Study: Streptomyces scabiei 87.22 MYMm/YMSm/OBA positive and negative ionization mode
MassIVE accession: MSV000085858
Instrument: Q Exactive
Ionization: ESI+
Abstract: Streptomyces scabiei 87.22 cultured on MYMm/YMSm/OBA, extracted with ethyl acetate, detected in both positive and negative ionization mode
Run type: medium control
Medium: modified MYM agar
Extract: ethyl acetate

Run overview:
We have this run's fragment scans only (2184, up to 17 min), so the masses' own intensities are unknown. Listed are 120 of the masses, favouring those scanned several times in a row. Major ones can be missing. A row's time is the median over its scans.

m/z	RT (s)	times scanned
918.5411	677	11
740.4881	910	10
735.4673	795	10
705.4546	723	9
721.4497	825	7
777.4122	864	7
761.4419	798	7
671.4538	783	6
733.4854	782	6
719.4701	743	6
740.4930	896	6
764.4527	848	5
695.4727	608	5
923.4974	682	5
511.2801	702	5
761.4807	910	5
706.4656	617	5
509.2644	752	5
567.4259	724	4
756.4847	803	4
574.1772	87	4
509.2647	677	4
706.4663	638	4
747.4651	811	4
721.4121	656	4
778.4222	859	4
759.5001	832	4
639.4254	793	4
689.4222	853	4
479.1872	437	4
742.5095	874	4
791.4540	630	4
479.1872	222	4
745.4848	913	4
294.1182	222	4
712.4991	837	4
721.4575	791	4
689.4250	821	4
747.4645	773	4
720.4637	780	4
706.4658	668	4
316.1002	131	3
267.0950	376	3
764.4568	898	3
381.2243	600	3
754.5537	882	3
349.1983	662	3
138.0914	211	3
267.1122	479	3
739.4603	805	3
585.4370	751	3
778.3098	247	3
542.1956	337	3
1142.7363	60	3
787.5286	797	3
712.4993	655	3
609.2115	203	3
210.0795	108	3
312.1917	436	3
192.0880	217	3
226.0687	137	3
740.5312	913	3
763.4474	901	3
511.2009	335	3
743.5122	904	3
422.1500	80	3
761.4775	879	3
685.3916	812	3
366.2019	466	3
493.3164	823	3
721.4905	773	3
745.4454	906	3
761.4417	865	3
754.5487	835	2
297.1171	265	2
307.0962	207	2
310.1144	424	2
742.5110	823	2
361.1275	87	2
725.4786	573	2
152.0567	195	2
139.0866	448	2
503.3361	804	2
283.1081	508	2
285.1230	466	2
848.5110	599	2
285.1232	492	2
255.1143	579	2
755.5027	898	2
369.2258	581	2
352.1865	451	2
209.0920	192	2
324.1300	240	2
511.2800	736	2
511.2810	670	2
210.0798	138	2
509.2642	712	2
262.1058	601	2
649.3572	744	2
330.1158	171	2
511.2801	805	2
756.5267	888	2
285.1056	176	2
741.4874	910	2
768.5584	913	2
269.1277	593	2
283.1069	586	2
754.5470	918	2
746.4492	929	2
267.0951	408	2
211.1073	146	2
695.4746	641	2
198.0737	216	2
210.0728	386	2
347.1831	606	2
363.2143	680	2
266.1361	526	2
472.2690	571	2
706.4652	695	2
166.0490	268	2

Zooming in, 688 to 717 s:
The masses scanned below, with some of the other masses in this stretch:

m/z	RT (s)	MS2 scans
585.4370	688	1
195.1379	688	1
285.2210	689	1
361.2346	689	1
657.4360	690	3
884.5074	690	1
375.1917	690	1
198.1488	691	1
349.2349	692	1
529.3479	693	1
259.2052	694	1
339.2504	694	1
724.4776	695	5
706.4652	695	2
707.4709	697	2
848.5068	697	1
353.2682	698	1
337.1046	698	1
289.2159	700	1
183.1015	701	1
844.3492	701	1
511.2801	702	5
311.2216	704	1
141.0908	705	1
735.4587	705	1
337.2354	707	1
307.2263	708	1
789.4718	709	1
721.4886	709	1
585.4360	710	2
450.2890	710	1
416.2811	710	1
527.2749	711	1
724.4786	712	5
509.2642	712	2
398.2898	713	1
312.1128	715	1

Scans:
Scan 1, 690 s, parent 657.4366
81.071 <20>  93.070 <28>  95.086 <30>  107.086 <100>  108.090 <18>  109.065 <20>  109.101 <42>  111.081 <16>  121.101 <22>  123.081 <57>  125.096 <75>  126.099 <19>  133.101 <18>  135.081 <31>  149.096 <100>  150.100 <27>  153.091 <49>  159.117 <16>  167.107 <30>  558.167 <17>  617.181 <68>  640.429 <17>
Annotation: Tentatively C=CC=CCCC1OC2CCC3(C)OC4C(O)CC5(C)OC(CCC=C(C)C(C)=CC=O)C(C)CC5OC4CC3OC2CCC1(C)O or a related isomer (C39H60O8, [M+H]+).
Candidates for C39H60O8 [M+H]+, with the chance of each: C=CC=CCCC1OC2CCC3(C)OC4C(O)CC5(C)OC(CCC=C(C)C(C)=CC=O)C(C)CC5OC4CC3OC2CCC1(C)O, p=0.15 | C=CC=CCCC1CC(C)(O)CC2OC3CC4OC5CC(C)C(CCC=C(C)C(C)=CC=O)OC5(C)CC(O)C4OC3(C)CCC2O1, p=0.10 | something else, p=0.75
Assigned peaks: 81.071 C6H9+ | 93.070 C7H9+ | 95.086 C7H11+ | 107.086 C8H11+ | 109.065 C7H9O+ | 109.101 C8H13+ | 111.081 C7H11O+ | 121.101 C9H13+ | 123.081 C8H11O+ | 125.096 C8H13O+ | 133.101 C10H13+ | 135.081 C9H11O+ | 149.096 C10H13O+ | 153.091 C9H13O2+ | 159.117 C12H15+ | 167.107 C10H15O2+

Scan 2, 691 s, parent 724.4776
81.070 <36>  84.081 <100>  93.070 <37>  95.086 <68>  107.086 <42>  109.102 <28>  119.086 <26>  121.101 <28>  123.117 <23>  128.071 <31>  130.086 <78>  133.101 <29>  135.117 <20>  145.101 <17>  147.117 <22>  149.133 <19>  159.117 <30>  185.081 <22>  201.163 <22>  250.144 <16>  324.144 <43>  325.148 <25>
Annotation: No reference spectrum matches. Formula candidates: C43H66NO8+, score 0.65. If right, neutral C43H65NO8, [M+H]+. If C43H66NO8+: fragment formulas: 324.144 C16H22NO6+, 250.144 C14H20NO3+, 201.163 C15H21+, 185.081 C9H13O4+, 159.117 C12H15+, 149.133 C11H17+, 147.117 C11H15+, 145.101 C11H13+, 135.117 C10H15+, 133.101 C10H13+, 130.086 C6H12NO2+, 128.071 C6H10NO2+, 123.117 C9H15+, 121.101 C9H13+, 119.086 C9H11+, 109.102 C8H13+, 107.086 C8H11+, 95.086 C7H11+, 93.070 C7H9+, 84.081 C5H10N+, 81.070 C6H9+.

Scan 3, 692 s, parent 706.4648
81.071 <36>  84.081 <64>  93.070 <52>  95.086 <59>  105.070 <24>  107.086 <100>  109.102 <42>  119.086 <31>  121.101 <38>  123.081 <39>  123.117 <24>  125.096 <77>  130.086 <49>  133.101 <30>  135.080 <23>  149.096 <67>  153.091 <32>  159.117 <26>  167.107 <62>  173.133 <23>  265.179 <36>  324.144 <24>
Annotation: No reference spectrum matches. No confident formula. Fragments with one fitting formula: 173.133 C13H17+, 159.117 C12H15+, 149.096 C10H13O+, 135.080 C9H11O+, 133.101 C10H13+, 130.086 C6H12NO2+, 125.096 C8H13O+, 123.117 C9H15+, 123.081 C8H11O+, 121.101 C9H13+, 119.086 C9H11+, 109.102 C8H13+, 107.086 C8H11+, 105.070 C8H9+, 95.086 C7H11+, 93.070 C7H9+, 84.081 C5H10N+.

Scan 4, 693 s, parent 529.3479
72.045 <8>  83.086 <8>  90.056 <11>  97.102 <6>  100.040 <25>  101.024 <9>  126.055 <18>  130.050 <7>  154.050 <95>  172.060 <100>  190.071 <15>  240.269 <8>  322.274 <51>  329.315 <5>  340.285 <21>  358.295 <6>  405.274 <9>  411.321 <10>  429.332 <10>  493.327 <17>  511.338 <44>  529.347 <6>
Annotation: Ion C27H49N2O8+, likely [M+H]+ of C27H48N2O8; structure open. Likely class: Carboxylic acids and derivatives.
Assigned peaks: 72.045 C3H6NO+ | 83.086 C6H11+ | 90.056 C3H8NO2+ | 97.102 C7H13+ | 100.040 C4H6NO2+ | 101.024 C4H5O3+ | 126.055 C6H8NO2+ | 130.050 C5H8NO3+ | 154.050 C7H8NO3+ | 172.060 C7H10NO4+ | 190.071 C7H12NO5+ | 240.269 C16H34N+ | 322.274 C20H36NO2+ | 340.285 C20H38NO3+ | 358.295 C20H40NO4+ | 493.327 C27H45N2O6+ | 511.338 C27H47N2O7+ | 529.347 C27H49N2O8+ (precursor)

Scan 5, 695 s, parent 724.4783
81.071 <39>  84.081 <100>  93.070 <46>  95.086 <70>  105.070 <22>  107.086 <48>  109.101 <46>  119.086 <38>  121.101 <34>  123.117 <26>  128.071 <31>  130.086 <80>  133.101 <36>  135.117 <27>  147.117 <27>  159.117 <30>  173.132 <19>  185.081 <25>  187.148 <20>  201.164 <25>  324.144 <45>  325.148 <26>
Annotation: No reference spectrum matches. Formula candidates: C43H66NO8+, score 0.68. If right, neutral C43H65NO8, [M+H]+. If C43H66NO8+: peaks explained: 324.144 C16H22NO6+, 201.164 C15H21+, 187.148 C14H19+, 185.081 C9H13O4+, 173.132 C13H17+, 159.117 C12H15+, 147.117 C11H15+, 135.117 C10H15+, 133.101 C10H13+, 130.086 C6H12NO2+, 128.071 C6H10NO2+, 123.117 C9H15+, 121.101 C9H13+, 119.086 C9H11+, 109.101 C8H13+, 107.086 C8H11+, 105.070 C8H9+, 95.086 C7H11+, 93.070 C7H9+, 84.081 C5H10N+, 81.071 C6H9+.

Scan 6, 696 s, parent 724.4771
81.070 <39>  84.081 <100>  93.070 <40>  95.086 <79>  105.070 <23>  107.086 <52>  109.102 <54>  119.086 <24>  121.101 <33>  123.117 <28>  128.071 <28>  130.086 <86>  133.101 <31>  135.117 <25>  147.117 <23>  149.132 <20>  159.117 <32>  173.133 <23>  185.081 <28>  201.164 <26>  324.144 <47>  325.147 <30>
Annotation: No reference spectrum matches. Formula candidates: C43H66NO8+, score 0.35. Fragments with one fitting formula: 173.133 C13H17+, 159.117 C12H15+, 149.132 C11H17+, 147.117 C11H15+, 135.117 C10H15+, 133.101 C10H13+, 130.086 C6H12NO2+, 128.071 C6H10NO2+, 123.117 C9H15+, 121.101 C9H13+, 119.086 C9H11+, 109.102 C8H13+, 107.086 C8H11+, 105.070 C8H9+, 95.086 C7H11+, 93.070 C7H9+, 84.081 C5H10N+, 81.070 C6H9+.

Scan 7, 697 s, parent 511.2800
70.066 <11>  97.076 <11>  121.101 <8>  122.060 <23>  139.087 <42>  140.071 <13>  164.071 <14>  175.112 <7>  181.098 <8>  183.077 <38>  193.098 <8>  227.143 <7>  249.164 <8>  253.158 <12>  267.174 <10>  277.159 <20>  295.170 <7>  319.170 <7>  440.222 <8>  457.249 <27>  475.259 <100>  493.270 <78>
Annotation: Ion formula C29H39N2O6+; adduct and structure open.
Assigned peaks: 70.066 C4H8N+ | 97.076 C5H9N2+ | 121.101 C9H13+ | 122.060 C7H8NO+ | 139.087 C7H11N2O+ | 140.071 C7H10NO2+ | 164.071 C9H10NO2+ | 175.112 C12H15O+ | 181.098 C9H13N2O2+ | 183.077 C8H11N2O3+ | 193.098 C10H13N2O2+ | 227.143 C16H19O+ | 249.164 C19H21+ | 253.158 C18H21O+ | 267.174 C19H23O+ | 277.159 C20H21O+ | 295.170 C20H23O2+ | 319.170 C22H23O2+ | 440.222 C29H30NO3+ | 457.249 C29H33N2O3+ | 475.259 C29H35N2O4+ | 493.270 C29H37N2O5+

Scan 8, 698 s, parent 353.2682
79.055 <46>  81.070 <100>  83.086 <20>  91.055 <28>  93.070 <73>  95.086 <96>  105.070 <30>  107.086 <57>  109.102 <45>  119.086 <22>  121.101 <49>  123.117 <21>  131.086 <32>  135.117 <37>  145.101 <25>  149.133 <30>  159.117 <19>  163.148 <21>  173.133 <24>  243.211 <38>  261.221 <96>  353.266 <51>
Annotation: [M+H]+ of MG 18:3, C21H36O4.
Assigned peaks: 79.055 C6H7+ | 81.070 C6H9+ | 83.086 C6H11+ | 91.055 C7H7+ | 93.070 C7H9+ | 95.086 C7H11+ | 105.070 C8H9+ | 107.086 C8H11+ | 109.102 C8H13+ | 119.086 C9H11+ | 121.101 C9H13+ | 123.117 C9H15+ | 131.086 C10H11+ | 135.117 C10H15+ | 145.101 C11H13+ | 149.133 C11H17+ | 159.117 C12H15+ | 163.148 C12H19+ | 173.133 C13H17+ | 243.211 C18H27+ | 261.221 C18H29O+ | 353.266 C21H37O4+ (precursor)

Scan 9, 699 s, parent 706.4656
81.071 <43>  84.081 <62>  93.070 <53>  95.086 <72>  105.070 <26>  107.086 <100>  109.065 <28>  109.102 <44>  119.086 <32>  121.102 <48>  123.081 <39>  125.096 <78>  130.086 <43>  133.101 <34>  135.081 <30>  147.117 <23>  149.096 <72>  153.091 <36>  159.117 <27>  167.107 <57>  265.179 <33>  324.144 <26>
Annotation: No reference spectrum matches. Formula candidates: C36H69NO10P+, score 0.71. If C36H69NO10P+: fragments: 324.144 C16H22NO6+, 265.179 C16H25O3+, 167.107 C10H15O2+, 159.117 C12H15+, 153.091 C9H13O2+, 149.096 C10H13O+, 147.117 C11H15+, 135.081 C9H11O+, 133.101 C10H13+, 130.086 C6H12NO2+, 125.096 C8H13O+, 123.081 C8H11O+, 121.102 C9H13+, 119.086 C9H11+, 109.102 C8H13+, 109.065 C7H9O+, 107.086 C8H11+, 105.070 C8H9+, 95.086 C7H11+, 93.070 C7H9+, 84.081 C5H10N+, 81.071 C6H9+.

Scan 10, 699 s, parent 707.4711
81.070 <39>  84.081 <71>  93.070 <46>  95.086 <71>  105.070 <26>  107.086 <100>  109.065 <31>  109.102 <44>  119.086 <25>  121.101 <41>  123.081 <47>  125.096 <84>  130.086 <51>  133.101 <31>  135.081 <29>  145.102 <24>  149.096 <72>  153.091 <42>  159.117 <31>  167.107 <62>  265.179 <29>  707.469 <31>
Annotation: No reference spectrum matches. No confident formula. Fragments with one fitting formula: 159.117 C12H15+, 149.096 C10H13O+, 145.102 C11H13+, 135.081 C9H11O+, 133.101 C10H13+, 130.086 C6H12NO2+, 125.096 C8H13O+, 123.081 C8H11O+, 121.101 C9H13+, 119.086 C9H11+, 109.102 C8H13+, 109.065 C7H9O+, 107.086 C8H11+, 105.070 C8H9+, 95.086 C7H11+, 93.070 C7H9+, 84.081 C5H10N+, 81.070 C6H9+.

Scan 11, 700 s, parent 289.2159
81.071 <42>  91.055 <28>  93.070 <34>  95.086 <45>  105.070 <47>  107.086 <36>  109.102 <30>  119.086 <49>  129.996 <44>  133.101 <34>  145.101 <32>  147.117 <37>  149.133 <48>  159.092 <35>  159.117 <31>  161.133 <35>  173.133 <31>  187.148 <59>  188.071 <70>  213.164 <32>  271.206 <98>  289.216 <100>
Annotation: Ion formula C19H29O2+; adduct and structure open.
Candidates, with the chance of each: Oxandrolone, CC12COC(=O)CC1CCC1C2CCC2(C)C1CCC2(C)O as [M+H-H2O]+, p=0.16 | androstanedione, CC12CCC3C(CCC4CC(=O)CCC43C)C1CCC2=O as [M+H]+, p=0.06 | CC12CCC(=O)OC1CCC1C2CCC2(C)C1CCC2(C)O as [M+H-H2O]+, p=0.05 | CC12CCC3C(CCC4CC(OO)CCC43C)C1CCC2=O as [M+H-H2O]+, p=0.04 | something else, p=0.69
Assigned peaks: 81.071 C6H9+ | 91.055 C7H7+ | 93.070 C7H9+ | 95.086 C7H11+ | 105.070 C8H9+ | 107.086 C8H11+ | 109.102 C8H13+ | 119.086 C9H11+ | 133.101 C10H13+ | 145.101 C11H13+ | 147.117 C11H15+ | 149.133 C11H17+ | 159.117 C12H15+ | 161.133 C12H17+ | 173.133 C13H17+ | 187.148 C14H19+ | 213.164 C16H21+ | 271.206 C19H27O+ | 289.216 C19H29O2+ (precursor)

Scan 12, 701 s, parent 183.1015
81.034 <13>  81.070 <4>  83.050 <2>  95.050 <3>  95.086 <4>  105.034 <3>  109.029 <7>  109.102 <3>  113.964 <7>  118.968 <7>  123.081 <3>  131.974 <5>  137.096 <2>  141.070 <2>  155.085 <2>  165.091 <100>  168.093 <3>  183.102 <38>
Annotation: Ion C10H15O3+, likely [M+H]+ of C10H14O3; structure open.
Candidates for C10H14O3 [M+H]+, with the chance of each: 5-pentylfuran-2-carboxylic acid, CCCCCc1ccc(C(=O)O)o1, p=0.26 | 5-(3-methylbutyl)furan-2-carboxylic acid, CC(C)CCc1ccc(C(=O)O)o1, p=0.05 | something else, p=0.69
Assigned peaks: 81.034 C5H5O+ | 81.070 C6H9+ | 109.029 C6H5O2+ | 165.091 C10H13O2+ | 183.102 C10H15O3+ (precursor)

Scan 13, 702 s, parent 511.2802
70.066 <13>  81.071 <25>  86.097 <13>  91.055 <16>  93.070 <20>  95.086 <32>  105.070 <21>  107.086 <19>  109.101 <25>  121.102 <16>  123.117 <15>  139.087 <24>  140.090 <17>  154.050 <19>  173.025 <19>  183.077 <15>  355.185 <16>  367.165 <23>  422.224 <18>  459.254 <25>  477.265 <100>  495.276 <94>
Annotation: Ion C29H39N2O6+, likely [M+H]+ of C29H38N2O6; structure open. This scan alone may not settle the call.
Assigned peaks: 70.066 C4H8N+ | 81.071 C6H9+ | 86.097 C5H12N+ | 91.055 C7H7+ | 93.070 C7H9+ | 95.086 C7H11+ | 105.070 C8H9+ | 107.086 C8H11+ | 109.101 C8H13+ | 121.102 C9H13+ | 123.117 C9H15+ | 139.087 C7H11N2O+ | 154.050 C7H8NO3+ | 183.077 C8H11N2O3+ | 367.165 C21H23N2O4+

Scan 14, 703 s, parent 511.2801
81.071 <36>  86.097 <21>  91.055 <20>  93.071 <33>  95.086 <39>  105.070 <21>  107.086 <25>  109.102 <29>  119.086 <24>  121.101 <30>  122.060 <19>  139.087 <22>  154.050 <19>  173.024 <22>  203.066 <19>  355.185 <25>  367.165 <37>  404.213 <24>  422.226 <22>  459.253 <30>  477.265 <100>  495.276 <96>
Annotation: Ion C29H39N2O6+, likely [M+H]+ of C29H38N2O6; structure open. This scan alone may not settle the call.
Assigned peaks: 81.071 C6H9+ | 86.097 C5H12N+ | 91.055 C7H7+ | 93.071 C7H9+ | 95.086 C7H11+ | 105.070 C8H9+ | 107.086 C8H11+ | 109.102 C8H13+ | 119.086 C9H11+ | 121.101 C9H13+ | 122.060 C7H8NO+ | 139.087 C7H11N2O+ | 154.050 C7H8NO3+ | 203.066 C7H11N2O5+ | 367.165 C21H23N2O4+

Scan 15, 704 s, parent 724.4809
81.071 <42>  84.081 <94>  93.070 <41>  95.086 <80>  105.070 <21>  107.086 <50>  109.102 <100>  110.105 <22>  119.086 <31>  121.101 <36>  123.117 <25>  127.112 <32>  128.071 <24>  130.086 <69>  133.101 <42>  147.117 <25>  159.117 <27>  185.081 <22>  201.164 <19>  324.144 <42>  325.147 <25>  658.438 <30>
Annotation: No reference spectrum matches. No confident formula. Fragments with one fitting formula: 159.117 C12H15+, 147.117 C11H15+, 133.101 C10H13+, 130.086 C6H12NO2+, 128.071 C6H10NO2+, 127.112 C8H15O+, 123.117 C9H15+, 121.101 C9H13+, 119.086 C9H11+, 109.102 C8H13+, 107.086 C8H11+, 105.070 C8H9+, 95.086 C7H11+, 93.070 C7H9+, 84.081 C5H10N+.

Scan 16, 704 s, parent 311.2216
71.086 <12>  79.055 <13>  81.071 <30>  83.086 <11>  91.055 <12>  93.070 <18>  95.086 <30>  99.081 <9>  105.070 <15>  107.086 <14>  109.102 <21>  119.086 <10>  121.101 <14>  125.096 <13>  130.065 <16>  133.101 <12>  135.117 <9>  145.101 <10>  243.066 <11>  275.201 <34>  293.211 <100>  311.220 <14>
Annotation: Ion formula C18H31O4+; adduct and structure open.
Assigned peaks: 71.086 C5H11+ | 79.055 C6H7+ | 81.071 C6H9+ | 83.086 C6H11+ | 91.055 C7H7+ | 93.070 C7H9+ | 95.086 C7H11+ | 99.081 C6H11O+ | 105.070 C8H9+ | 107.086 C8H11+ | 109.102 C8H13+ | 119.086 C9H11+ | 121.101 C9H13+ | 125.096 C8H13O+ | 133.101 C10H13+ | 135.117 C10H15+ | 145.101 C11H13+ | 275.201 C18H27O2+ | 293.211 C18H29O3+ | 311.220 C18H31O4+ (precursor)

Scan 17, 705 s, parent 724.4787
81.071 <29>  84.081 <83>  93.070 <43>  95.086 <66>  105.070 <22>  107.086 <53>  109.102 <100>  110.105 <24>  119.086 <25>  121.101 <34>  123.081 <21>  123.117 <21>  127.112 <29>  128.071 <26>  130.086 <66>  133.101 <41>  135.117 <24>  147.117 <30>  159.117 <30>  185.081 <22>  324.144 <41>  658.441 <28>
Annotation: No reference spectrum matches. Formula candidates: C43H66NO8+, score 0.56. If right, neutral C43H65NO8, [M+H]+. If C43H66NO8+: fragment formulas: 324.144 C16H22NO6+, 185.081 C9H13O4+, 159.117 C12H15+, 147.117 C11H15+, 135.117 C10H15+, 133.101 C10H13+, 130.086 C6H12NO2+, 128.071 C6H10NO2+, 127.112 C8H15O+, 123.117 C9H15+, 123.081 C8H11O+, 121.101 C9H13+, 119.086 C9H11+, 109.102 C8H13+, 107.086 C8H11+, 105.070 C8H9+, 95.086 C7H11+, 93.070 C7H9+, 84.081 C5H10N+, 81.071 C6H9+.

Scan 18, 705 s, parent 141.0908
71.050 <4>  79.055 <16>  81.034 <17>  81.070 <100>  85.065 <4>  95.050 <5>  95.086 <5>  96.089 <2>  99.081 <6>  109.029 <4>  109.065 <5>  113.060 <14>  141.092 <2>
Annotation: Ion C8H13O2+, likely [M+H]+ of C8H12O2; structure open.
Assigned peaks: 71.050 C4H7O+ | 79.055 C6H7+ | 81.034 C5H5O+ | 81.070 C6H9+ | 95.050 C6H7O+ | 95.086 C7H11+ | 99.081 C6H11O+ | 109.065 C7H9O+ | 113.060 C6H9O2+ | 141.092 C8H13O2+ (precursor)

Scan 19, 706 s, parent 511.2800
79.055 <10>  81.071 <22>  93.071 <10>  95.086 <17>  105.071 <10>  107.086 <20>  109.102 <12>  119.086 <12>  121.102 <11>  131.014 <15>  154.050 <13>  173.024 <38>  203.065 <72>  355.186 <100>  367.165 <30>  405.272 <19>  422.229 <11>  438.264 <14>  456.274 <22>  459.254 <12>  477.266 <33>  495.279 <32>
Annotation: Ion C29H39N2O6+, likely [M+H]+ of C29H38N2O6; structure open.

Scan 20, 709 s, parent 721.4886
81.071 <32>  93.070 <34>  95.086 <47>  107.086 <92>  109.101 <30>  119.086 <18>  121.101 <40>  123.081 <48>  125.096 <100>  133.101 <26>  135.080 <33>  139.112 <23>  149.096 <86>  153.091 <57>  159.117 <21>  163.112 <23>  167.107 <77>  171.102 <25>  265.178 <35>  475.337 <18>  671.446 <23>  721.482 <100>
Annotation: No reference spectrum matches. Formula candidates: C41H69O10+, score 0.77. If right, neutral C41H68O10, [M+H]+. If C41H69O10+: fragment formulas: 171.102 C9H15O3+, 167.107 C10H15O2+, 163.112 C11H15O+, 159.117 C12H15+, 153.091 C9H13O2+, 149.096 C10H13O+, 139.112 C9H15O+, 135.080 C9H11O+, 133.101 C10H13+, 125.096 C8H13O+, 123.081 C8H11O+, 121.101 C9H13+, 119.086 C9H11+, 109.101 C8H13+, 107.086 C8H11+, 95.086 C7H11+, 93.070 C7H9+, 81.071 C6H9+.

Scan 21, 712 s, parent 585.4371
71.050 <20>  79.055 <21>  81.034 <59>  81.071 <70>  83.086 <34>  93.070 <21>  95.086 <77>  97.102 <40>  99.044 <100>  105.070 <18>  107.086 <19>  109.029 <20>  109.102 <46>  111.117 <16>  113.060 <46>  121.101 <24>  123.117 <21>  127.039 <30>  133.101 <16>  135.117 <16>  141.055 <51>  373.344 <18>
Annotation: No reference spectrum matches. Formula candidates: C33H61O8+, score 0.25; C34H57N4O4+, score 0.09. Fragments with one fitting formula: 141.055 C7H9O3+, 135.117 C10H15+, 133.101 C10H13+, 127.039 C6H7O3+, 123.117 C9H15+, 121.101 C9H13+, 113.060 C6H9O2+, 111.117 C8H15+, 109.102 C8H13+, 109.029 C6H5O2+, 107.086 C8H11+, 105.070 C8H9+, 99.044 C5H7O2+, 97.102 C7H13+, 95.086 C7H11+, 93.070 C7H9+, 83.086 C6H11+, 81.071 C6H9+, 81.034 C5H5O+, 79.055 C6H7+.

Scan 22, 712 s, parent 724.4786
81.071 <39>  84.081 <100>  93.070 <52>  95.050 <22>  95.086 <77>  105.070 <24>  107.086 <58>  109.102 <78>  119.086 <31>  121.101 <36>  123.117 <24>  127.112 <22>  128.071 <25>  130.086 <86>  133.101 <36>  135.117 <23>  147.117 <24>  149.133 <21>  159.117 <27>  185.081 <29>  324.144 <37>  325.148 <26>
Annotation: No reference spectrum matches. Formula candidates: C43H66NO8+, score 0.65. If right, neutral C43H65NO8, [M+H]+. If C43H66NO8+: peaks explained: 324.144 C16H22NO6+, 185.081 C9H13O4+, 159.117 C12H15+, 149.133 C11H17+, 147.117 C11H15+, 135.117 C10H15+, 133.101 C10H13+, 130.086 C6H12NO2+, 128.071 C6H10NO2+, 127.112 C8H15O+, 123.117 C9H15+, 121.101 C9H13+, 119.086 C9H11+, 109.102 C8H13+, 107.086 C8H11+, 105.070 C8H9+, 95.086 C7H11+, 95.050 C6H7O+, 93.070 C7H9+, 84.081 C5H10N+, 81.071 C6H9+.

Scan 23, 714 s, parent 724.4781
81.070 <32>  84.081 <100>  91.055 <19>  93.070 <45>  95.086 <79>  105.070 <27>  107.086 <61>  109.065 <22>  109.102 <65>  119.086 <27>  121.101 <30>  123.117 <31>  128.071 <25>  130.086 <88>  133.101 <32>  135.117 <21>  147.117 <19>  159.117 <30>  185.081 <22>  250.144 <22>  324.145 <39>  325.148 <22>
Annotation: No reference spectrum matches. Formula candidates: C43H66NO8+, score 0.73. If right, neutral C43H65NO8, [M+H]+. If C43H66NO8+: peaks explained: 324.145 C16H22NO6+, 250.144 C14H20NO3+, 185.081 C9H13O4+, 159.117 C12H15+, 147.117 C11H15+, 135.117 C10H15+, 133.101 C10H13+, 130.086 C6H12NO2+, 128.071 C6H10NO2+, 123.117 C9H15+, 121.101 C9H13+, 119.086 C9H11+, 109.102 C8H13+, 109.065 C7H9O+, 107.086 C8H11+, 105.070 C8H9+, 95.086 C7H11+, 93.070 C7H9+, 91.055 C7H7+, 84.081 C5H10N+, 81.070 C6H9+.

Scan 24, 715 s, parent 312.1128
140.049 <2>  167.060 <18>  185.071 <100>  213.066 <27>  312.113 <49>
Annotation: Ion C20H14N3O+, likely [M+H]+ of C20H13N3O; structure open.
Candidates for C20H13N3O [M+H]+, with the chance of each: (1H-Indol-3-yl)(9H-pyrido[3,4-b]indol-1-yl)methanone, O=C(c1c[nH]c2ccccc12)c1nccc2c1[nH]c1ccccc12, p=0.16 | Marinoquinoline F, O=C(c1c[nH]c2ccccc12)c1nc2ccccc2c2cc[nH]c12, p=0.10 | something else, p=0.74
Assigned peaks: 167.060 C11H7N2+ | 185.071 C11H9N2O+ | 312.113 C20H14N3O+ (precursor)

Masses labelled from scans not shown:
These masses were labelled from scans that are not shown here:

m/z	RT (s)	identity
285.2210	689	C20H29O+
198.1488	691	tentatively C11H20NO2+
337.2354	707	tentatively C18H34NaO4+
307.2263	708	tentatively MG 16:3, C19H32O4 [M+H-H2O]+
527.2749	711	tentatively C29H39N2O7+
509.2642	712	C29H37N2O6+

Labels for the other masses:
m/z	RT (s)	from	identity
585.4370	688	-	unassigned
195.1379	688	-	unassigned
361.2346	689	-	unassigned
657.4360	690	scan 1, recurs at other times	tentatively C=CC=CCCC1OC2CCC3(C)OC4C(O)CC5(C)OC(CCC=C(C)C(C)=CC=O)C(C)CC5OC4CC3OC2CCC1(C)O or an isomer, C39H60O8 [M+H]+ (perhaps background, or a peak's tail)
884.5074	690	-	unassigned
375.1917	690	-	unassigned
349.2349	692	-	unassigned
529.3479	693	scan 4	probably C27H48N2O8 [M+H]+
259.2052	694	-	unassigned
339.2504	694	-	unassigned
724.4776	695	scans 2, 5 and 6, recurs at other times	unassigned (perhaps background, or a peak's tail)
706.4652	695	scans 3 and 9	unassigned
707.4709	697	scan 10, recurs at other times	unassigned (perhaps background, or a peak's tail)
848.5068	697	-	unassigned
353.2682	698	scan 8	MG 18:3, C21H36O4 [M+H]+
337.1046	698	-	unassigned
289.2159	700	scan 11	C19H29O2+
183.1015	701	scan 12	probably C10H14O3 [M+H]+
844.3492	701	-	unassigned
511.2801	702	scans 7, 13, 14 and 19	probably C29H38N2O6 [M+H]+
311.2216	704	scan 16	C18H31O4+
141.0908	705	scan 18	probably C8H12O2 [M+H]+
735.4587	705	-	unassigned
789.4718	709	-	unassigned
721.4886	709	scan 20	unassigned
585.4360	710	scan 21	unassigned
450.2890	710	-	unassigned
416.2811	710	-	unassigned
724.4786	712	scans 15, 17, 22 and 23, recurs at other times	unassigned (perhaps background, or a peak's tail)
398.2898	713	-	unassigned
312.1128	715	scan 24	probably C20H13N3O [M+H]+